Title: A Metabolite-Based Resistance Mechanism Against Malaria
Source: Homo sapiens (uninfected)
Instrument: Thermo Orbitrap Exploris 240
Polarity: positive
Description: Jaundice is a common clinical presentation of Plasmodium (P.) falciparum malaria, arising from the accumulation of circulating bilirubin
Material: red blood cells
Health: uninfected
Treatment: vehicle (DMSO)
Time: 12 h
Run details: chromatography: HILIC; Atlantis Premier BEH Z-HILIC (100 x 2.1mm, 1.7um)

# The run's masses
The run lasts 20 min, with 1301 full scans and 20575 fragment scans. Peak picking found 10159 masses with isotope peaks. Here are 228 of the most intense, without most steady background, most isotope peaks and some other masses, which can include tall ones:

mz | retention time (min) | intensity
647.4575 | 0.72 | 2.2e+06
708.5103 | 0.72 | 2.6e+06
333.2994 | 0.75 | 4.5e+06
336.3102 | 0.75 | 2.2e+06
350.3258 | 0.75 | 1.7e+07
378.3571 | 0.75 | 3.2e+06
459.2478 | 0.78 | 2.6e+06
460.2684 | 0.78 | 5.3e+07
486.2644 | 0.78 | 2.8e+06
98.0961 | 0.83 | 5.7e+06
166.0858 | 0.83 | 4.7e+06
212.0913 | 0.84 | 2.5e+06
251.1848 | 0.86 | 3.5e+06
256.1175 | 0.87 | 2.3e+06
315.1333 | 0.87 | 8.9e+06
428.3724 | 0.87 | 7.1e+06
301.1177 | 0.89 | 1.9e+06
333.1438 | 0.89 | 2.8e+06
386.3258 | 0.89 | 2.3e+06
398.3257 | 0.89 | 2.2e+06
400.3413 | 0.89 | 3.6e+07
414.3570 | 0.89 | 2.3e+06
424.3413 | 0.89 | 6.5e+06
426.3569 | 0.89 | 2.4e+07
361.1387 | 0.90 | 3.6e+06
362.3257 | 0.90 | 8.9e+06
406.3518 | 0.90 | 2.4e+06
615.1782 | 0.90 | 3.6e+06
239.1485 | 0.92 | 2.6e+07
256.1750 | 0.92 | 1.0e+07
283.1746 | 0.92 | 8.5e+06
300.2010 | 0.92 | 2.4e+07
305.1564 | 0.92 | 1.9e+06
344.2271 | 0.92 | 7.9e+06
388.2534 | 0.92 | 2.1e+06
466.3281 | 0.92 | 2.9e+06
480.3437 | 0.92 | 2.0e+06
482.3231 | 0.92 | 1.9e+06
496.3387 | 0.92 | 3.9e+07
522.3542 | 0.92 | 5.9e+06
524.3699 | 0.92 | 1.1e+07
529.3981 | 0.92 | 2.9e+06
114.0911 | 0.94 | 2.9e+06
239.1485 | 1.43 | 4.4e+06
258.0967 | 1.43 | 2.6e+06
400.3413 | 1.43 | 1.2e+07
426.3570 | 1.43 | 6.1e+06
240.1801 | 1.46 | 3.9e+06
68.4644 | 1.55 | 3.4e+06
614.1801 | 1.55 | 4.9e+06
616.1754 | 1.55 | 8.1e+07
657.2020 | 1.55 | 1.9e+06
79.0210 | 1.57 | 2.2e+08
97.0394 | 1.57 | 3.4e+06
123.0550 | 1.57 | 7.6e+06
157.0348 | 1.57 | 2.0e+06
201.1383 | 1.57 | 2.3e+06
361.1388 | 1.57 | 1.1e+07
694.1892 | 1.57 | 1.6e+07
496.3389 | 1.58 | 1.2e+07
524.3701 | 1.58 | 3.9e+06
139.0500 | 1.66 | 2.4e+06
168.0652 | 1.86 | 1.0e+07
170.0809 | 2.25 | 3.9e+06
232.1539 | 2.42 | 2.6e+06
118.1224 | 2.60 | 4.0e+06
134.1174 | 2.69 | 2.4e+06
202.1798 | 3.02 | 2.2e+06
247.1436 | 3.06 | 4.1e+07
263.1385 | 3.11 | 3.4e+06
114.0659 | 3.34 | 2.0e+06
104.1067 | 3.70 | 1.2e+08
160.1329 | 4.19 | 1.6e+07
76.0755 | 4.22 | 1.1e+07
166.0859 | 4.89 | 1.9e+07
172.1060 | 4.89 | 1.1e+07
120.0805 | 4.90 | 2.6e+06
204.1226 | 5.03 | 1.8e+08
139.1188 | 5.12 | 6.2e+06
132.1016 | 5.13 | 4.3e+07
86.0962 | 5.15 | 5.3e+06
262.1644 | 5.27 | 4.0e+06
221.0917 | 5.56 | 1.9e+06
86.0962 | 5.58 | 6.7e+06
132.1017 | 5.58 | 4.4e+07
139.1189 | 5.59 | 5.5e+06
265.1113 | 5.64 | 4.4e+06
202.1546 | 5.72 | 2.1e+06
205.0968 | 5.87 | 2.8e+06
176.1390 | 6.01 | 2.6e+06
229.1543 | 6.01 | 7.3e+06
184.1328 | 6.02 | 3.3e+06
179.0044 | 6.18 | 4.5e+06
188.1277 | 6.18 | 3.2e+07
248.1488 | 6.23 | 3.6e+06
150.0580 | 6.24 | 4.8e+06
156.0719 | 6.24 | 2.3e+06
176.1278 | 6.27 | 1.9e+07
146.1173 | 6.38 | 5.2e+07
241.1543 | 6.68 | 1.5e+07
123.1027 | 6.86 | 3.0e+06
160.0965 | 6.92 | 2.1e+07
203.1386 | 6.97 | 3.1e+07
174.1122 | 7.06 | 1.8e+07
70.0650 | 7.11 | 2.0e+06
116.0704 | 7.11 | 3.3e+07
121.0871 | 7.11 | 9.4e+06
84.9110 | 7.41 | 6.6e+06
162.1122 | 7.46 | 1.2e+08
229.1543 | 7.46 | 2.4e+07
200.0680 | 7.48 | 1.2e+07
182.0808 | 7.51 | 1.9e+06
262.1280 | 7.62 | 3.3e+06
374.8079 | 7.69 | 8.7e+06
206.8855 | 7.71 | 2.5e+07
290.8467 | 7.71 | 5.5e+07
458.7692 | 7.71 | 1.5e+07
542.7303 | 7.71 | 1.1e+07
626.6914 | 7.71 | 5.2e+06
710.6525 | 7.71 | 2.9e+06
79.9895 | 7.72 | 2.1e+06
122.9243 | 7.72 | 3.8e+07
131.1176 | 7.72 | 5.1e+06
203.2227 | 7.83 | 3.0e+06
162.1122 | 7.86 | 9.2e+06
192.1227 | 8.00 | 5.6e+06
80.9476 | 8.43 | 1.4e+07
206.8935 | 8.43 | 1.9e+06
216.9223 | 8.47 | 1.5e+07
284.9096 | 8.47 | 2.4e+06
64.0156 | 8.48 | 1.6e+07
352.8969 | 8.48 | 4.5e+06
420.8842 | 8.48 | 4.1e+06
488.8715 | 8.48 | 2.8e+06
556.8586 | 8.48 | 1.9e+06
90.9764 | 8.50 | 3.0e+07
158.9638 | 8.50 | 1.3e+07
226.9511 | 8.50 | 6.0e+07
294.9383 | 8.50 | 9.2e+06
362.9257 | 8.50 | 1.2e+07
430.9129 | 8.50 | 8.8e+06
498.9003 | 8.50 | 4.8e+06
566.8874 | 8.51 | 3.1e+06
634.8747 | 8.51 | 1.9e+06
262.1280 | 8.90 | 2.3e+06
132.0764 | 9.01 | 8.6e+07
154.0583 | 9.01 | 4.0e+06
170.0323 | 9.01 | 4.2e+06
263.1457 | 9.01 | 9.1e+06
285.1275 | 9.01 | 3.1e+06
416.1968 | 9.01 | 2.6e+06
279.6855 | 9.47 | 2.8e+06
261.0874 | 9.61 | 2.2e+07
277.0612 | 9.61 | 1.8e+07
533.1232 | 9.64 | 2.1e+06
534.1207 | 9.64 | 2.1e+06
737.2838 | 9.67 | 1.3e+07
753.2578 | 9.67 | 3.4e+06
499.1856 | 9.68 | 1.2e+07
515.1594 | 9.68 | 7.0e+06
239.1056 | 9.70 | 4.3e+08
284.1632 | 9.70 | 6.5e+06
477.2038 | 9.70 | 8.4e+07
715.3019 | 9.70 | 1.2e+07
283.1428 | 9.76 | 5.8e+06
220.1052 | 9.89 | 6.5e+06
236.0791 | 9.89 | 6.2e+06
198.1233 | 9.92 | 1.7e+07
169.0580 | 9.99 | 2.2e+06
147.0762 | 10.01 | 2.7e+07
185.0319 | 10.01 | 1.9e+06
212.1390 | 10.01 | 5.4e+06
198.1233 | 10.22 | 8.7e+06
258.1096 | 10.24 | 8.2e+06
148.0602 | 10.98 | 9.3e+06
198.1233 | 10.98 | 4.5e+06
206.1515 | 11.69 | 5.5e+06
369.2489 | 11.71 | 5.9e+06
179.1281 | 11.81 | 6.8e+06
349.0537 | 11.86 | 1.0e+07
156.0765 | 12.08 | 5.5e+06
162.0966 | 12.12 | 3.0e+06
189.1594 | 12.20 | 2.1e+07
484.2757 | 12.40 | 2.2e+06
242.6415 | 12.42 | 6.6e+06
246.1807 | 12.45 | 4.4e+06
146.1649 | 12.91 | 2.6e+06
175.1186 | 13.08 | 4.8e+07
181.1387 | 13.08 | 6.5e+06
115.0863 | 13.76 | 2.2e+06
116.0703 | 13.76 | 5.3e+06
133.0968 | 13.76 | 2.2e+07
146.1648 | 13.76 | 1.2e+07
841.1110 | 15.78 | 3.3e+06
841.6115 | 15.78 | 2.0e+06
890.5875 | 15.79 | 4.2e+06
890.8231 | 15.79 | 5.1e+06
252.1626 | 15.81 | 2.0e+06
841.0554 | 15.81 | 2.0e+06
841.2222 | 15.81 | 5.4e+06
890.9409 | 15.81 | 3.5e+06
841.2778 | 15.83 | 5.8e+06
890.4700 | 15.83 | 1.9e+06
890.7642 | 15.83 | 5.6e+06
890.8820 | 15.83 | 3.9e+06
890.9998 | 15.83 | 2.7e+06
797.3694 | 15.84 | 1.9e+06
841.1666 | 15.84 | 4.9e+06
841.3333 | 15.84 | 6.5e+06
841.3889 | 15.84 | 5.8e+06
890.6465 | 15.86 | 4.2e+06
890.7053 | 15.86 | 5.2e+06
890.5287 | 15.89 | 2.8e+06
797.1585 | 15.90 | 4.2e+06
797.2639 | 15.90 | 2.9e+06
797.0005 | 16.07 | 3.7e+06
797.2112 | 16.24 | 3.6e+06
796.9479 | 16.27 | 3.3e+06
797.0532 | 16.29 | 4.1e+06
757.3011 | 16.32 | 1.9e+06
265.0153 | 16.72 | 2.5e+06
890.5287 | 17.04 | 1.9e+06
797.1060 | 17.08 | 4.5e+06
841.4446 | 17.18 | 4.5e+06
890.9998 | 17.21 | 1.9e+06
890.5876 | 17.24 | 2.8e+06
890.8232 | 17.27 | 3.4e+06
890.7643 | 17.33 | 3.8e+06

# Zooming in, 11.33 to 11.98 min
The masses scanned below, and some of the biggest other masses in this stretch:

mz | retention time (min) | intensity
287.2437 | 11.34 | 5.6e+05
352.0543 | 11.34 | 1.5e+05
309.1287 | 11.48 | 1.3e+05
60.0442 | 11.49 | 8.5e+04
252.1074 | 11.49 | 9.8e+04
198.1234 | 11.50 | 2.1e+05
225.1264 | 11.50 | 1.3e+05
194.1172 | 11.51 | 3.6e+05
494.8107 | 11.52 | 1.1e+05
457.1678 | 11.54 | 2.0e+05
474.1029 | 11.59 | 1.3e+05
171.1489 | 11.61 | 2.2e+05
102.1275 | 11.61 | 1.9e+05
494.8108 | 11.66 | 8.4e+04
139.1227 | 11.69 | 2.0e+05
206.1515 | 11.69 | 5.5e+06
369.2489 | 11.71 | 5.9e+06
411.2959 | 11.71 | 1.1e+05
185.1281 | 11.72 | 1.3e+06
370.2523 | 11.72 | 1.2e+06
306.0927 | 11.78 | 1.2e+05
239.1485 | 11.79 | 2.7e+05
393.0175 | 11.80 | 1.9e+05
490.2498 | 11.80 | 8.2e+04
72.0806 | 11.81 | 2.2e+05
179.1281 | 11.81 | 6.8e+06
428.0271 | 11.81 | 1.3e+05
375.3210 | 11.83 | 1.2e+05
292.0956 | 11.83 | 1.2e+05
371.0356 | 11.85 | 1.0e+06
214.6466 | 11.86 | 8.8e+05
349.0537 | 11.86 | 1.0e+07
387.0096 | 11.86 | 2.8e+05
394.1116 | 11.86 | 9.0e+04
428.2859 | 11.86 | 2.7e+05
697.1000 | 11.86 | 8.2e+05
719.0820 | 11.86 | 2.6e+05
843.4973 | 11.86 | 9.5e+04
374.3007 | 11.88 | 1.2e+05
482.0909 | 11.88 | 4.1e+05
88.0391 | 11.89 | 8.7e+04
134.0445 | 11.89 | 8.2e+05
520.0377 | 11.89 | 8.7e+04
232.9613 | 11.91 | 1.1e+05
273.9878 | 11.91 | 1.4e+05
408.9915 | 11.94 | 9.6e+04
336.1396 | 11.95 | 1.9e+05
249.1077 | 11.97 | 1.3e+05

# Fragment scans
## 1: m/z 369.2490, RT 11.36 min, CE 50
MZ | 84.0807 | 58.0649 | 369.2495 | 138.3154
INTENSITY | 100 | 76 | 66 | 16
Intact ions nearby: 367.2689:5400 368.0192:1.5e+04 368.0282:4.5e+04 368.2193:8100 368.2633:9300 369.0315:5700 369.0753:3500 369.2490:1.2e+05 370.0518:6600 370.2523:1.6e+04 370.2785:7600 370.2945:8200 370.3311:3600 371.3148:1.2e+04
Best ion formula, uncertain: C18H33N4O4+. This scan alone may not settle the call. Confidence 0.76.
Assigned peaks:
  m/z 369.2495 C18H33N4O4+ precursor
  m/z 84.0807 C5H10N+
  m/z 58.0649 C3H8N+

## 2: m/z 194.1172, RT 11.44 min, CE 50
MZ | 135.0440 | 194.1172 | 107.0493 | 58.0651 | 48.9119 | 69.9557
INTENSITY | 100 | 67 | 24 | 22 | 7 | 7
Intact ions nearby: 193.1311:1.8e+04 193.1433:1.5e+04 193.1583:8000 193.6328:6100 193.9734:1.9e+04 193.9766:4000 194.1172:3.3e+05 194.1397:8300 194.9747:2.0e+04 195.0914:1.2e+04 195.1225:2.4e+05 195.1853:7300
Mass differences fit C3H9N to 135.0440. Low-mass fragments fit 107.0493 C7H7O+, 58.0651 C3H8N+. No formula scored well. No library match.

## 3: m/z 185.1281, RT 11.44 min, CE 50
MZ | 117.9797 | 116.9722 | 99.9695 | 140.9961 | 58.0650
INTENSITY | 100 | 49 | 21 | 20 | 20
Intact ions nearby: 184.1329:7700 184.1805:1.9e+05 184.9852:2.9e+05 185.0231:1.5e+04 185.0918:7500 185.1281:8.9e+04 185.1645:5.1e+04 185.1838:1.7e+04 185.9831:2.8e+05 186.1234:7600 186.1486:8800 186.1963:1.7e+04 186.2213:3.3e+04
Composition C9H17N2O2+; not identified further. This scan alone may not settle the call. Some main peaks are unassigned, so the spectrum may be mixed. The spectrum may be mixed.

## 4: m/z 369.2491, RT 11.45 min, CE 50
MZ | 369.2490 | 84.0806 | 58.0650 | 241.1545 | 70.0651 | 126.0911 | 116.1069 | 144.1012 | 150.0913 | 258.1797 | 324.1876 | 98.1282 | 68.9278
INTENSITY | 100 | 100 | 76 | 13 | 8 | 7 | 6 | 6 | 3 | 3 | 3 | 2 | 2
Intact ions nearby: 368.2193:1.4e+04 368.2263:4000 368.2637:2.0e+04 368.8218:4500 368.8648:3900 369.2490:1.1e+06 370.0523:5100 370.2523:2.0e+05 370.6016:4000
Best ion formula, uncertain: C18H33N4O4+. Confidence 0.77.
Assigned peaks:
  m/z 369.2490 C18H33N4O4+ precursor
  m/z 241.1545 C12H21N2O3+
  m/z 144.1012 C7H14NO2+
  m/z 126.0911 C7H12NO+
  m/z 116.1069 C6H14NO+
  m/z 84.0806 C5H10N+
  m/z 70.0651 C4H8N+
  m/z 58.0650 C3H8N+

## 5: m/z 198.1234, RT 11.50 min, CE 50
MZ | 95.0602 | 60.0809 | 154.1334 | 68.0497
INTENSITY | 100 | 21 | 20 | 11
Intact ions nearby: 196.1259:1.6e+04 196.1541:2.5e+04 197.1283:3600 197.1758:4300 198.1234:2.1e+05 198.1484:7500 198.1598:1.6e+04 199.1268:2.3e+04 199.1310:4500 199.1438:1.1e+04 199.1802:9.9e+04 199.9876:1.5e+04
[M+H]+ of C9H15N3O2, probably Hercynine, C[N+](C)(C)C(Cc1cnc[nH]1)C(=O)[O-]. Confidence 0.71. Class: Carboxylic acids and derivatives.
Assigned peaks:
  m/z 154.1334 C8H16N3+
  m/z 95.0602 C5H7N2+
  m/z 68.0497 C4H6N+
  m/z 60.0809 C3H10N+ protonated trimethylamine
Candidates for C9H15N3O2 [M+H]+, with the chance of each:
  Hercynine, C[N+](C)(C)C(Cc1cnc[nH]1)C(=O)[O-] (0.71)
  none of these (0.29)

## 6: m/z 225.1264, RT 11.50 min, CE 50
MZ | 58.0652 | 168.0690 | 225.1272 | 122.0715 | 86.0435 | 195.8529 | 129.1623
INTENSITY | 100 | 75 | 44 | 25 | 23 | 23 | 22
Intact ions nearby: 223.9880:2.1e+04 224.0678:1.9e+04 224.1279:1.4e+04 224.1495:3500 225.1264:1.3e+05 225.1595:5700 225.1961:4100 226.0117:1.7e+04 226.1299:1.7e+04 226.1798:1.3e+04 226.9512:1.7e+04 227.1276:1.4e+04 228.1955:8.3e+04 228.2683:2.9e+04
Composition C8H21N2O3S+; not identified further. This scan alone may not settle the call. Confidence 0.97.
Assigned peaks:
  m/z 225.1272 C8H21N2O3S+ precursor
  m/z 168.0690 C5H14NO3S+
  m/z 122.0715 C8H10O+•
  m/z 58.0652 C3H8N+

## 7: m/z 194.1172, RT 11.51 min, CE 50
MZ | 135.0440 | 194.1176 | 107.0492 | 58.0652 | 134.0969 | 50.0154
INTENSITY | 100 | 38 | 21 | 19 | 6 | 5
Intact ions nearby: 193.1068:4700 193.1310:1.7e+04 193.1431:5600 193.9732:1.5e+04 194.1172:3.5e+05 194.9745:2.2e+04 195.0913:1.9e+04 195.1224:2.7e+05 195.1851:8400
Mass differences fit C3H9N to 135.0440. Low-mass fragments fit 107.0492 C7H7O+, 58.0652 C3H8N+. No formula scored well. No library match.

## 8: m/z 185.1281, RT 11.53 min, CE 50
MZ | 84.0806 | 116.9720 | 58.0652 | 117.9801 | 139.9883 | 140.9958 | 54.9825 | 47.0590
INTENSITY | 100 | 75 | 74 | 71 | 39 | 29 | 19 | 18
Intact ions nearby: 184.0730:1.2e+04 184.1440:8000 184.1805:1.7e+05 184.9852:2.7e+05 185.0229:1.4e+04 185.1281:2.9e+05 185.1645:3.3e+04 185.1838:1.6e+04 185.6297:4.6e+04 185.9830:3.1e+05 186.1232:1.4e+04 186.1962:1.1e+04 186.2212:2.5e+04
Likely multiply charged ion. Another ion of the same compound would help confirm this. Confidence 0.90. The spectrum may be mixed.

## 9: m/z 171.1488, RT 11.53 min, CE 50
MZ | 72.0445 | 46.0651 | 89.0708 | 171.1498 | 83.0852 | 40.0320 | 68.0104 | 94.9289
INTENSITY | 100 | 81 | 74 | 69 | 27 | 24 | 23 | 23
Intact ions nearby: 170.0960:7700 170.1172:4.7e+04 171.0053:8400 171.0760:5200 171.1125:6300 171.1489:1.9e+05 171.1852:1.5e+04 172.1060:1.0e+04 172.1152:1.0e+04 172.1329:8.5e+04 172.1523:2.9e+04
[M+H]+ of C9H18N2O, probably 3-Cyclohexyl-1,1-dimethylurea, CN(C)C(=O)NC1CCCCC1. Confidence 0.89. Class: Organic carbonic acids and derivatives.
Assigned peaks:
  m/z 171.1498 C9H19N2O+ precursor
  m/z 89.0708 C3H9N2O+
  m/z 83.0852 C6H11+ (*C1CCCCC1)
  m/z 72.0445 C3H6NO+
  m/z 46.0651 C2H8N+
Candidates for C9H18N2O [M+H]+, with the chance of each:
  3-Cyclohexyl-1,1-dimethylurea, CN(C)C(=O)NC1CCCCC1 (0.89)
  none of these (0.11)

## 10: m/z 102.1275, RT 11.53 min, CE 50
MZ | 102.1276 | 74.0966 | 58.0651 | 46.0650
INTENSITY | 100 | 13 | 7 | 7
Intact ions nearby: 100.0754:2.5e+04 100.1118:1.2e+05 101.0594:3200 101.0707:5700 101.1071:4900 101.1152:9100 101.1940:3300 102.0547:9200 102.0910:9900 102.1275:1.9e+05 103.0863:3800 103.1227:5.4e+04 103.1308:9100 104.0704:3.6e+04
[M+H]+ of C6H15N, probably Triethylamine, CCN(CC)CC. Confidence 0.71. Class: Organonitrogen compounds.
Assigned peaks:
  m/z 102.1276 C6H16N+ precursor
  m/z 74.0966 C4H12N+
  m/z 58.0651 C3H8N+
  m/z 46.0650 C2H8N+
Candidates for C6H15N [M+H]+, with the chance of each:
  Triethylamine, CCN(CC)CC (0.71)
  none of these (0.29)

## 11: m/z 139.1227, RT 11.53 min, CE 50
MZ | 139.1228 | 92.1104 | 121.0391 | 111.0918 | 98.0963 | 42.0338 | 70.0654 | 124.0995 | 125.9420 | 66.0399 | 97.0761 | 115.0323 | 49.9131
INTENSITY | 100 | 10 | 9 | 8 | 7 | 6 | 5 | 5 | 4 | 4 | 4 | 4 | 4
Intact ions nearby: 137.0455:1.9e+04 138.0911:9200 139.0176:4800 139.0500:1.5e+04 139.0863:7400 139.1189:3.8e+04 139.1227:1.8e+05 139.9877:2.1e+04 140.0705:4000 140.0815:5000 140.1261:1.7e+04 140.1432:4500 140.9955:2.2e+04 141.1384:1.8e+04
Composition C8H15N2+; not identified further. Confidence 1.00.
Assigned peaks:
  m/z 139.1228 C8H15N2+ precursor
  m/z 111.0918 C6H11N2+
  m/z 98.0963 C6H12N+
  m/z 97.0761 C5H9N2+
  m/z 70.0654 C4H8N+
  m/z 42.0338 C2H4N+

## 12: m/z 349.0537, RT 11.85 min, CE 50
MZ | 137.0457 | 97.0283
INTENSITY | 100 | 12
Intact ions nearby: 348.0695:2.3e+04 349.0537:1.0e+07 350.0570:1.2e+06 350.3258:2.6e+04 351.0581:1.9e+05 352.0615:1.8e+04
[M+H]+ of C10H13N4O8P, probably Inosine-5'-monophosphate, O=c1nc[nH]c2c1ncn2C1OC(COP(=O)(O)O)C(O)C1O. Confidence 0.88. Class: Purine nucleotides.
Assigned peaks:
  m/z 137.0457 C5H5N4O+ (*n1cnc2c(=O)nc[nH]c21)
  m/z 97.0283 C5H5O2+
Candidates for C10H13N4O8P [M+H]+, with the chance of each:
  Inosine-5'-monophosphate, O=c1nc[nH]c2c1ncn2C1OC(COP(=O)(O)O)C(O)C1O (0.88)
  none of these (0.12)

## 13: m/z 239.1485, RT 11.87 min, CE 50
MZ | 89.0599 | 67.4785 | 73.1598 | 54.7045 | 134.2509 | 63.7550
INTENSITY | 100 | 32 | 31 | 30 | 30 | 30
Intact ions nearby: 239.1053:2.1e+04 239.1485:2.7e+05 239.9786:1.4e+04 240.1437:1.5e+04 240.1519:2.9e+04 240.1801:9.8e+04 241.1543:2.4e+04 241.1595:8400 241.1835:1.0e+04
Composition C10H23O6+; not identified further. This scan alone may not settle the call.

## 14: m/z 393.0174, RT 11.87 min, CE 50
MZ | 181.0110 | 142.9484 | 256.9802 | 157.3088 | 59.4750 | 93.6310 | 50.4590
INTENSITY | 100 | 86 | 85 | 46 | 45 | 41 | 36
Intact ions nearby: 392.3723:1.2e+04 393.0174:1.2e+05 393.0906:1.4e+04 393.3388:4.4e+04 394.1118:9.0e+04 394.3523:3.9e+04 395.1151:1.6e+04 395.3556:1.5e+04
Comes out with scan 12, and together they fit one molecule, C10H13N4O8P, as [M+H]+ there and [M+2Na-H]+ here. From this scan alone: Likely inorganic or metal-containing ion. Confidence 0.80.

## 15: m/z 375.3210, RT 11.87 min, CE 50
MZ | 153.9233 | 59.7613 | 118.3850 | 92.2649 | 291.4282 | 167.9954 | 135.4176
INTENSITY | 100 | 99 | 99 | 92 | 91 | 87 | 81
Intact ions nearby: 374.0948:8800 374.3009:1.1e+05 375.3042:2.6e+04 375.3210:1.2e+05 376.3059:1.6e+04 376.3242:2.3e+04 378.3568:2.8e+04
Best ion formula, uncertain: C20H43N2O4+. This scan alone may not settle the call. Some main peaks are unassigned, so the spectrum may be mixed.

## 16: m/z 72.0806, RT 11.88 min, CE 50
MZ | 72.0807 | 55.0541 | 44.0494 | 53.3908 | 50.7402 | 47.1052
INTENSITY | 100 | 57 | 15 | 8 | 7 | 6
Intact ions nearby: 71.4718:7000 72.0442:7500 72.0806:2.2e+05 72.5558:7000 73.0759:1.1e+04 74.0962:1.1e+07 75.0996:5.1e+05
Likely formula C4H9N ([M+H]+, ion C4H10N+). Confidence 0.88.
Assigned peaks:
  m/z 72.0807 C4H10N+ precursor
  m/z 55.0541 C4H7+
  m/z 44.0494 C2H6N+
Candidates, with the chance of each:
  Pyrrolidine, C1CCNC1 as [M+H]+ (0.22)
  1-aminobutan-2-ol, CCC(O)CN as [M+H-H2O]+ (0.03)
  none of these (0.75)

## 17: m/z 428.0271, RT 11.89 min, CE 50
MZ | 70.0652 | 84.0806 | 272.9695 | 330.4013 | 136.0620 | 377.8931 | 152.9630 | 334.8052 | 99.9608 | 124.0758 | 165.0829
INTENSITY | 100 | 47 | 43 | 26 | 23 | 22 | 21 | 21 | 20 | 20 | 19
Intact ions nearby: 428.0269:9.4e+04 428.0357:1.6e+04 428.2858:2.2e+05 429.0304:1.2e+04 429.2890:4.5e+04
Likely inorganic or metal-containing ion. This scan alone may not settle the call. Confidence 0.78. The spectrum may be mixed.

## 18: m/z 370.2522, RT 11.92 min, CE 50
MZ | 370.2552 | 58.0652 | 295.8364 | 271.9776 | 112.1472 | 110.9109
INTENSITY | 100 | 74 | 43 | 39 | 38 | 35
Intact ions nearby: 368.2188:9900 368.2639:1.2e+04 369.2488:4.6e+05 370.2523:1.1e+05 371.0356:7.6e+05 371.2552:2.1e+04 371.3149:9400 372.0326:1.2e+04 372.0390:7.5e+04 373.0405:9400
Best ion formula, uncertain: C18H33N4O4+. What was isolated is the M+1 isotope of that ion.

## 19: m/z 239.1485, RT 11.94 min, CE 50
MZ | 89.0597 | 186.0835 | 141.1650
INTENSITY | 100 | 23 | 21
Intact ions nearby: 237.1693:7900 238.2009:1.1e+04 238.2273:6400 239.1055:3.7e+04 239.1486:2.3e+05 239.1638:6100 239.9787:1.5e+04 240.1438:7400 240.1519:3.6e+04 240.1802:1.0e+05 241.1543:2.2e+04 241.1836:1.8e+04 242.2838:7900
Tentatively pentaethylene glycol, OCCOCCOCCOCCOCCO (C10H22O6, [M+H]+). Confidence 0.52.
Assigned peaks:
  m/z 89.0597 C4H9O2+
Candidates for C10H22O6 [M+H]+, with the chance of each:
  pentaethylene glycol, OCCOCCOCCOCCOCCO (0.52)
  none of these (0.48)

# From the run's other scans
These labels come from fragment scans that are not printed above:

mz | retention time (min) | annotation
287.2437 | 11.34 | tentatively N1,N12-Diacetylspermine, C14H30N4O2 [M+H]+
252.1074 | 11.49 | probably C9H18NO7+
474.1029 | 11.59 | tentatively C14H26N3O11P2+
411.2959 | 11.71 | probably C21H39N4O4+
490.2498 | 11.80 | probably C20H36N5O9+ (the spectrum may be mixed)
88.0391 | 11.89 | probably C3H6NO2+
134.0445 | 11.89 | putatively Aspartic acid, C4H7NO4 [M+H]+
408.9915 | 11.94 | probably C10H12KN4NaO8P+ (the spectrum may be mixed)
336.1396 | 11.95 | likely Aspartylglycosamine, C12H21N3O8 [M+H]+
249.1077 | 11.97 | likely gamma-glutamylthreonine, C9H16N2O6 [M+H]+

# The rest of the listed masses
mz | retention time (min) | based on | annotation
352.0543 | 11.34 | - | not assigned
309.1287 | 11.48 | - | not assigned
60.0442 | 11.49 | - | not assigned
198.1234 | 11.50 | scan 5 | likely Hercynine, C9H15N3O2 [M+H]+
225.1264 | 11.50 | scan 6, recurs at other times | probably C8H21N2O3S+ (perhaps background, or a peak's tail)
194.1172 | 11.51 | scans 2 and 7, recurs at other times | not assigned (perhaps background, or a peak's tail)
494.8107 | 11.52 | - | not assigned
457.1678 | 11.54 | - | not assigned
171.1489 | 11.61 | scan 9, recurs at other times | likely 3-Cyclohexyl-1,1-dimethylurea, C9H18N2O [M+H]+ (perhaps background, or a peak's tail)
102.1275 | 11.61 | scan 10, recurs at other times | likely Triethylamine, C6H15N [M+H]+, usually a lab contaminant (perhaps background, or a peak's tail)
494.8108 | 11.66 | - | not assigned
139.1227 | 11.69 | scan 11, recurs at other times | C8H15N2+ (perhaps background, or a peak's tail)
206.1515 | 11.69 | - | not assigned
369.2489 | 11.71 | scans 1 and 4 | tentatively C18H33N4O4+
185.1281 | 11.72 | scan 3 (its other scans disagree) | probably C9H17N2O2+ (the spectrum may be mixed)
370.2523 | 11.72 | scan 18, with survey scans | probably an isotope peak of 369.2489
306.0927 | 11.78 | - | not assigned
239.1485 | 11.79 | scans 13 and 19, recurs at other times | tentatively pentaethylene glycol, C10H22O6 [M+H]+, usually a lab contaminant (perhaps background, or a peak's tail)
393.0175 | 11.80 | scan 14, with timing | probably [M+2Na-H]+ of the molecule that gives 349.0537 (likely Inosine-5'-monophosphate)
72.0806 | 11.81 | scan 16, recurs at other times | probably C4H9N [M+H]+ (perhaps background, or a peak's tail)
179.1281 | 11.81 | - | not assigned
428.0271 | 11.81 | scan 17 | probably an inorganic or metal-containing ion
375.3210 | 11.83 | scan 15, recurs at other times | tentatively C20H43N2O4+ (the spectrum may be mixed) (perhaps background, or a peak's tail)
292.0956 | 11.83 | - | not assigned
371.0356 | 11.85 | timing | probably [M+Na]+ of the molecule that gives 349.0537 (likely Inosine-5'-monophosphate)
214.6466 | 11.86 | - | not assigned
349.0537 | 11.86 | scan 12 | likely Inosine-5'-monophosphate, C10H13N4O8P [M+H]+
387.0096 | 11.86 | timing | probably [M+K]+ of the molecule that gives 349.0537 (likely Inosine-5'-monophosphate)
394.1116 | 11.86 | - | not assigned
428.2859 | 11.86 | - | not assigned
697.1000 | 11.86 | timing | probably [2M+H]+ of the molecule that gives 349.0537 (likely Inosine-5'-monophosphate)
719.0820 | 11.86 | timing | probably [2M+Na]+ of the molecule that gives 349.0537 (likely Inosine-5'-monophosphate)
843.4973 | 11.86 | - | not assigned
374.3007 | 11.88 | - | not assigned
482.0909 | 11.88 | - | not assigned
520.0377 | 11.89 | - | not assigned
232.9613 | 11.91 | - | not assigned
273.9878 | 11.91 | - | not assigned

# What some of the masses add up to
- At 11.86 min, 6 masses probably come from one molecule, likely Inosine-5'-monophosphate (C10H13N4O8P): 349.0537 [M+H]+, 371.0356 [M+Na]+, 387.0096 [M+K]+, 393.0175 [M+2Na-H]+, 697.1000 [2M+H]+ and 719.0820 [2M+Na]+.